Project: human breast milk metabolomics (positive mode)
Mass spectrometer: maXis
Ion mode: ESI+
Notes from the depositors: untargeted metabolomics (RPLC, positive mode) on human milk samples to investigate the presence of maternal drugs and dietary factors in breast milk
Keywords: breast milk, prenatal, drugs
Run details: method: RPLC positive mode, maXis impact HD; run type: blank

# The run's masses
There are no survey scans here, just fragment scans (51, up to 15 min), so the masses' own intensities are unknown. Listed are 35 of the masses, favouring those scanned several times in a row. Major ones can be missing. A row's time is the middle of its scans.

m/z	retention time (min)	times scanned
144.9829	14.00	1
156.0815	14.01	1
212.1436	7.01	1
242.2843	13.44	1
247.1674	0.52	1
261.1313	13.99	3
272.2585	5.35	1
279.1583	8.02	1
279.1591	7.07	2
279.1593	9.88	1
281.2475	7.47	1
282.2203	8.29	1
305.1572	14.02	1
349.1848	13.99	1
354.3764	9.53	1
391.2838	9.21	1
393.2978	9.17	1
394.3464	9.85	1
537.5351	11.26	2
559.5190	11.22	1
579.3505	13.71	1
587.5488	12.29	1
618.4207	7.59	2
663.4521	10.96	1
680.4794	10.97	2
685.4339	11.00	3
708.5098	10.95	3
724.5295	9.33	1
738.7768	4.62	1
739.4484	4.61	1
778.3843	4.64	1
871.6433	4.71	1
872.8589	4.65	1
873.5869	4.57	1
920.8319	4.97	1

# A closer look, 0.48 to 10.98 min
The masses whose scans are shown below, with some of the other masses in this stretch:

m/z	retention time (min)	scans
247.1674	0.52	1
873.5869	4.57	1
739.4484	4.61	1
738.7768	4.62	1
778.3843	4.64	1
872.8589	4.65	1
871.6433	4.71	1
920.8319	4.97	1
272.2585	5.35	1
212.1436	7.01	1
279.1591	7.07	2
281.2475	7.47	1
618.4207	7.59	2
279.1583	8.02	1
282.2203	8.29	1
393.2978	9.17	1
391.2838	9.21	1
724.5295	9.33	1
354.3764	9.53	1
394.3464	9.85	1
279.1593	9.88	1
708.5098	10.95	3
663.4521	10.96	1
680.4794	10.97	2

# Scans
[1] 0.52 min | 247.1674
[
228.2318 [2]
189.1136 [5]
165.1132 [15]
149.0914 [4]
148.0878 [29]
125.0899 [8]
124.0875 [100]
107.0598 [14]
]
Ion formula probably C12H19N6+. Confidence 0.74.
Annotated peaks: 107.0598 C6H7N2+; 124.0875 C6H10N3+; 148.0878 C8H10N3+ (C4H9N3 lost); 165.1132 C8H13N4+ (C4H6N2 lost); 189.1136 C10H13N4+ (C2H6N2 lost)

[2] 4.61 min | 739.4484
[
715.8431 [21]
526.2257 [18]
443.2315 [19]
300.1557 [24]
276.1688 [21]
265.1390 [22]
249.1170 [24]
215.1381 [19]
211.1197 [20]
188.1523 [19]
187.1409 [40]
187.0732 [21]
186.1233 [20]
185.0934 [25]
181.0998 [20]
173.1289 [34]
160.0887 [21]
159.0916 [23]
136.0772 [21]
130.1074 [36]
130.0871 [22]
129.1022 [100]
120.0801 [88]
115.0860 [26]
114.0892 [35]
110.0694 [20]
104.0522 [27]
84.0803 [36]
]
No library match. Candidate ion formulas, none certain: C33H59N10O9+ 0.14. Small ions: 115.0860 C5H11N2O+, 84.0803 C5H10N+. Often a marker: 84.0803 (lysine or pipecolate immonium); isomers are possible.

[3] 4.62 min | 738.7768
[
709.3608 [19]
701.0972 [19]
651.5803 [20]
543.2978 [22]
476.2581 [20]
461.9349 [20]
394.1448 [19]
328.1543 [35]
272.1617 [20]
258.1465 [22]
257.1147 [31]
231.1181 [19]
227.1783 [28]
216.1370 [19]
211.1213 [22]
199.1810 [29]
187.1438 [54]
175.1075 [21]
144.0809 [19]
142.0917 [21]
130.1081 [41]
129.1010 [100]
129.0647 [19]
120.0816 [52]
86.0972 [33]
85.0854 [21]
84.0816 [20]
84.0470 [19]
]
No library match. Formula: undetermined. Small ions: 120.0816 C8H10N+, 86.0972 C5H12N+, 84.0816 C5H10N+. Often a marker: 120.0816 (phenylalanine immonium), 86.0972 (leucine or isoleucine immonium), 84.0816 (lysine or pipecolate immonium); isomers are possible.

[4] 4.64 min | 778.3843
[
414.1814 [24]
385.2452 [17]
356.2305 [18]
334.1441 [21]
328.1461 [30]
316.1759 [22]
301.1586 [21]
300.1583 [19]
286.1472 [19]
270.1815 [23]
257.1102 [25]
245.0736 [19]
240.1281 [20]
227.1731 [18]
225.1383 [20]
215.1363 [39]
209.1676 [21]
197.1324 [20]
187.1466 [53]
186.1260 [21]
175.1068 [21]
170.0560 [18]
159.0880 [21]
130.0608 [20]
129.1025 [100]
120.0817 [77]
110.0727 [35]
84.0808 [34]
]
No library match. Formula: undetermined. Small ions: 120.0817 C8H10N+, 84.0808 C5H10N+. Often a marker: 120.0817 (phenylalanine immonium), 84.0808 (lysine or pipecolate immonium); isomers are possible.

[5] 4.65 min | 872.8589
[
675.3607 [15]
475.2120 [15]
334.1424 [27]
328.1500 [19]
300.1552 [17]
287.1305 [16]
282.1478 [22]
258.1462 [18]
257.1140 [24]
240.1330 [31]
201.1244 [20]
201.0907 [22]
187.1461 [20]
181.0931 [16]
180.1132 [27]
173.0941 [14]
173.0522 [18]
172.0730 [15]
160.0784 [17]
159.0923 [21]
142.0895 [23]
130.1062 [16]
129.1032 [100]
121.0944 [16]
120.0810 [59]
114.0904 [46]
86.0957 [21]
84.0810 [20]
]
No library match. Formula: undetermined. Small ions: 86.0957 C5H12N+, 84.0810 C5H10N+. Often a marker: 86.0957 (leucine or isoleucine immonium), 84.0810 (lysine or pipecolate immonium); isomers are possible.

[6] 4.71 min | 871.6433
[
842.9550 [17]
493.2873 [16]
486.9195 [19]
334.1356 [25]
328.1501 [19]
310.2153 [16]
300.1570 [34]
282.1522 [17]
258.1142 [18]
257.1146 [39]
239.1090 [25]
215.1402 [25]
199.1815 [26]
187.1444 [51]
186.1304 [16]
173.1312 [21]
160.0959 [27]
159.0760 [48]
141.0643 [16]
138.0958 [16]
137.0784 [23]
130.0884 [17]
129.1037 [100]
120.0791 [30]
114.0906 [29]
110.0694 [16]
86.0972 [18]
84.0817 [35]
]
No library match. Formula: undetermined. Small ions: 129.1037 C6H13N2O+, 86.0972 C5H12N+, 84.0817 C5H10N+. Often a marker: 86.0972 (leucine or isoleucine immonium), 84.0817 (lysine or pipecolate immonium); isomers are possible.

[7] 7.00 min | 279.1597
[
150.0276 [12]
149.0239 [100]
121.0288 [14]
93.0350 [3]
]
[M+H]+ of C16H22O4; a weak lead is Dibutyl phthalate, CCCCOC(=O)c1ccccc1C(=O)OCCCC or something close to it. Confidence 0.51.
Annotated peaks: 121.0288 C7H5O2+; 149.0239 C8H5O3+

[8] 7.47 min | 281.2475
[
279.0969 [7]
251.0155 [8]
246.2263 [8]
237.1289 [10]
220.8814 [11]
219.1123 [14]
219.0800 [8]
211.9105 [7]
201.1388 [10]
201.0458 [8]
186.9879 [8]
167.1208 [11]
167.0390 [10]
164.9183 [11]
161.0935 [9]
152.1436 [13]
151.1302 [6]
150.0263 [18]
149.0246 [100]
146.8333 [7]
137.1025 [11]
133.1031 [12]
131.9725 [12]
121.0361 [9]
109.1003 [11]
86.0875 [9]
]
The ion is C18H33O2+. A better scan would help confirm this. Much of the strong signal is not assigned to this ion.

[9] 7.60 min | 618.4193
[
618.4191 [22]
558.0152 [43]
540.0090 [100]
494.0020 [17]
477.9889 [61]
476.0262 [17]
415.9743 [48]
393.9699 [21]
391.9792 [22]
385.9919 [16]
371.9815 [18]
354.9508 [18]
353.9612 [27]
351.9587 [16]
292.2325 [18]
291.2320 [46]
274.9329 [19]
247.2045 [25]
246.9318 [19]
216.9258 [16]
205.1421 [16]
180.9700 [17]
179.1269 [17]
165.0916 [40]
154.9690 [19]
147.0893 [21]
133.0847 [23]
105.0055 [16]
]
Ion formula probably C32H60NO10+. This spectrum alone may not be enough to confirm it. Much of the strong signal is not assigned to this ion.

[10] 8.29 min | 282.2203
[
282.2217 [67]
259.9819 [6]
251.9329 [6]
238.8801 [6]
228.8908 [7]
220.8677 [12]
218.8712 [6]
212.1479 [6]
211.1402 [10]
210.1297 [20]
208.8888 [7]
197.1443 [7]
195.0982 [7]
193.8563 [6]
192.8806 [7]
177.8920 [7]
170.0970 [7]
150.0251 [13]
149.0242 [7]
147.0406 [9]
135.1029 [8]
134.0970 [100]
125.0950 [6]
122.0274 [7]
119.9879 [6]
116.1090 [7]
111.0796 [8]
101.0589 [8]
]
[M+H]+ of C20H27N; a weak lead is DBDPA, CC(C)(C)c1ccc(Nc2ccc(C(C)(C)C)cc2)cc1 or something close to it. A better scan would help confirm this. Confidence 0.70.
Possible structures for C20H27N [M+H]+ (probability): DBDPA, CC(C)(C)c1ccc(Nc2ccc(C(C)(C)C)cc2)cc1 (31%); N-phenyl-4-(2,4,4-trimethylpentan-2-yl)aniline, CC(C)(C)CC(C)(C)c1ccc(Nc2ccccc2)cc1 (13%); other (56%)
Annotated peaks: 134.0970 C9H12N+; 170.0970 C12H12N+; 210.1297 C15H16N+ (C5H12 lost); 282.2217 precursor

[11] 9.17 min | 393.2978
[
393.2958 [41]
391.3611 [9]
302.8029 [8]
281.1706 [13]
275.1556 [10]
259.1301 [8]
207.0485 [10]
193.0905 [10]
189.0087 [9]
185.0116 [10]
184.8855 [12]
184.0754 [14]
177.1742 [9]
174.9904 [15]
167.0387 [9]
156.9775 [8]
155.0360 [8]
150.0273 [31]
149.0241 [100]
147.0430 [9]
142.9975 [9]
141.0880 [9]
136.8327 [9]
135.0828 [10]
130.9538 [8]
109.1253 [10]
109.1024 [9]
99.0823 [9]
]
Ion formula probably C22H42NaO4+. This spectrum alone may not be enough to confirm it.

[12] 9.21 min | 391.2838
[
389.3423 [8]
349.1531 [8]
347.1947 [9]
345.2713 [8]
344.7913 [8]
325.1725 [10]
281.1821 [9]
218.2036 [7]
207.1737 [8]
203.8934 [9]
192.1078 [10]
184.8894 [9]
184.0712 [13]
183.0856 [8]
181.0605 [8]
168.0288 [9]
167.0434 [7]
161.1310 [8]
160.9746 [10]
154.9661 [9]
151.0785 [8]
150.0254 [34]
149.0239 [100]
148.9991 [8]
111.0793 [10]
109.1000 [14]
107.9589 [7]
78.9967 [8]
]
Ion formula probably C24H39O4+. Confidence 0.73.
Annotated peaks: 109.1000 C8H13+; 111.0793 C7H11O+; 149.0239 C8H5O3+; 207.1737 C14H23O+

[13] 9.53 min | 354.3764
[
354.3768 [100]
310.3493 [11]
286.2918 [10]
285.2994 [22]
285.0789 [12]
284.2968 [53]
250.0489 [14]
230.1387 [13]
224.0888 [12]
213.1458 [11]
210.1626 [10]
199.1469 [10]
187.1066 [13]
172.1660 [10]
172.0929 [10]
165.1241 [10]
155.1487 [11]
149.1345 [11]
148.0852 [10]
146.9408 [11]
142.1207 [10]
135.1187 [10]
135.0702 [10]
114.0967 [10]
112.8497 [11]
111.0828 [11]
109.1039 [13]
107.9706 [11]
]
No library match. Formula: undetermined. Small ions: 149.1345 C11H17+, 135.1187 C10H15+.

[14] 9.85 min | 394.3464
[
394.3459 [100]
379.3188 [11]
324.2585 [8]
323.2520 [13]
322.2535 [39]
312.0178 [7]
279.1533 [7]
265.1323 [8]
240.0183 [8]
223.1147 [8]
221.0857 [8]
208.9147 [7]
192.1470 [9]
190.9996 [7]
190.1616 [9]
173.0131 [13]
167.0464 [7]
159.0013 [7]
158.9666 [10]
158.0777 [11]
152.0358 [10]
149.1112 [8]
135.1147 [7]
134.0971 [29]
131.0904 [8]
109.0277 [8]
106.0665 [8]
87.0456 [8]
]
The ion is C28H44N+. A better scan would help confirm this.

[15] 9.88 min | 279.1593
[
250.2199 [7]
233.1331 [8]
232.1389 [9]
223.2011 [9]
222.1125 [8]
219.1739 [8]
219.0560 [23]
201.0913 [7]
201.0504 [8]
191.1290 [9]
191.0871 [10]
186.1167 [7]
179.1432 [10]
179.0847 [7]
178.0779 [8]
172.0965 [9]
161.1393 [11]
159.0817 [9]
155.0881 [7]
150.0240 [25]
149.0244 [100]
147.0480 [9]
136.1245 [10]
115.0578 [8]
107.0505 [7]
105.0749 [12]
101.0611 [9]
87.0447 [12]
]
Ion C16H23O4+, likely [M+H]+ of C16H22O4; structure open. Confidence 0.80.
Annotated peaks: 87.0447 C4H7O2+; 101.0611 C5H9O2+; 107.0505 C7H7O+; 149.0244 C8H5O3+; 159.0817 C11H11O+; 179.0847 C14H11+; 179.1432 C12H19O+; 191.0871 C15H11+; 191.1290 C9H19O4+ (C7H4 lost); 201.0913 C13H13O2+

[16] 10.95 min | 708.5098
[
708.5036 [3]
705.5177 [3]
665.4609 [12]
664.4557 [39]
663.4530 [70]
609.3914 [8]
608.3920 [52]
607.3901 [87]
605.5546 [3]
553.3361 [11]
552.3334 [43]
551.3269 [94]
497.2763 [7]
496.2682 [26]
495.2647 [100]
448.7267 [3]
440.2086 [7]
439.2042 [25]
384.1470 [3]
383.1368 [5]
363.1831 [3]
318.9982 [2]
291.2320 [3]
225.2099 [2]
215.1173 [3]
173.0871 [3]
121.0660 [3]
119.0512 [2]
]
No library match. Candidate ion formulas, none certain: C40H70NO9+ 0.08. Precursor loses C2H7N to 663.4530.

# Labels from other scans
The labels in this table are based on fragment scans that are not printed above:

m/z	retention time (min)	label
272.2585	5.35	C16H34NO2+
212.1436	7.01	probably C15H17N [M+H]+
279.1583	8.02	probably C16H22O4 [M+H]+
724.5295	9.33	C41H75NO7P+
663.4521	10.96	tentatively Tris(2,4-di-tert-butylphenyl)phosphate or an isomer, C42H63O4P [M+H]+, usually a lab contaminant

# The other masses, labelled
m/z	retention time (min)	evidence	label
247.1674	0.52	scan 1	tentatively C12H19N6+
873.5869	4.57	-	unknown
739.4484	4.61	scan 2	unknown
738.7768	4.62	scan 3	unknown
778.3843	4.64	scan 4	unknown
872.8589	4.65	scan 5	unknown
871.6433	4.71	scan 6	unknown
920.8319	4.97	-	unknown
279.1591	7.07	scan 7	tentatively Dibutyl phthalate or an isomer, C16H22O4 [M+H]+, usually a lab contaminant
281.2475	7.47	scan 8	probably C18H33O2+ (the spectrum may be mixed)
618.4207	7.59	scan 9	tentatively C32H60NO10+ (the spectrum may be mixed)
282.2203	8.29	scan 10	tentatively DBDPA or an isomer, C20H27N [M+H]+, usually a lab contaminant
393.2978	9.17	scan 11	tentatively C22H42NaO4+
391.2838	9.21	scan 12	tentatively C24H39O4+
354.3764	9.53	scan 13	unknown
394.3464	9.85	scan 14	probably C28H44N+
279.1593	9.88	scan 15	probably C16H22O4 [M+H]+
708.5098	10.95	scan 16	unknown
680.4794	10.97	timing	probably [M+NH4]+ of the molecule that gives 663.4521 (tentatively Tris(2,4-di-tert-butylphenyl)phosphate or an isomer), usually a lab contaminant

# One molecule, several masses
- At 10.96 min, 2 masses probably come from one molecule, tentatively Tris(2,4-di-tert-butylphenyl)phosphate or an isomer (C42H63O4P), usually a lab contaminant: 663.4521 [M+H]+ and 680.4794 [M+NH4]+.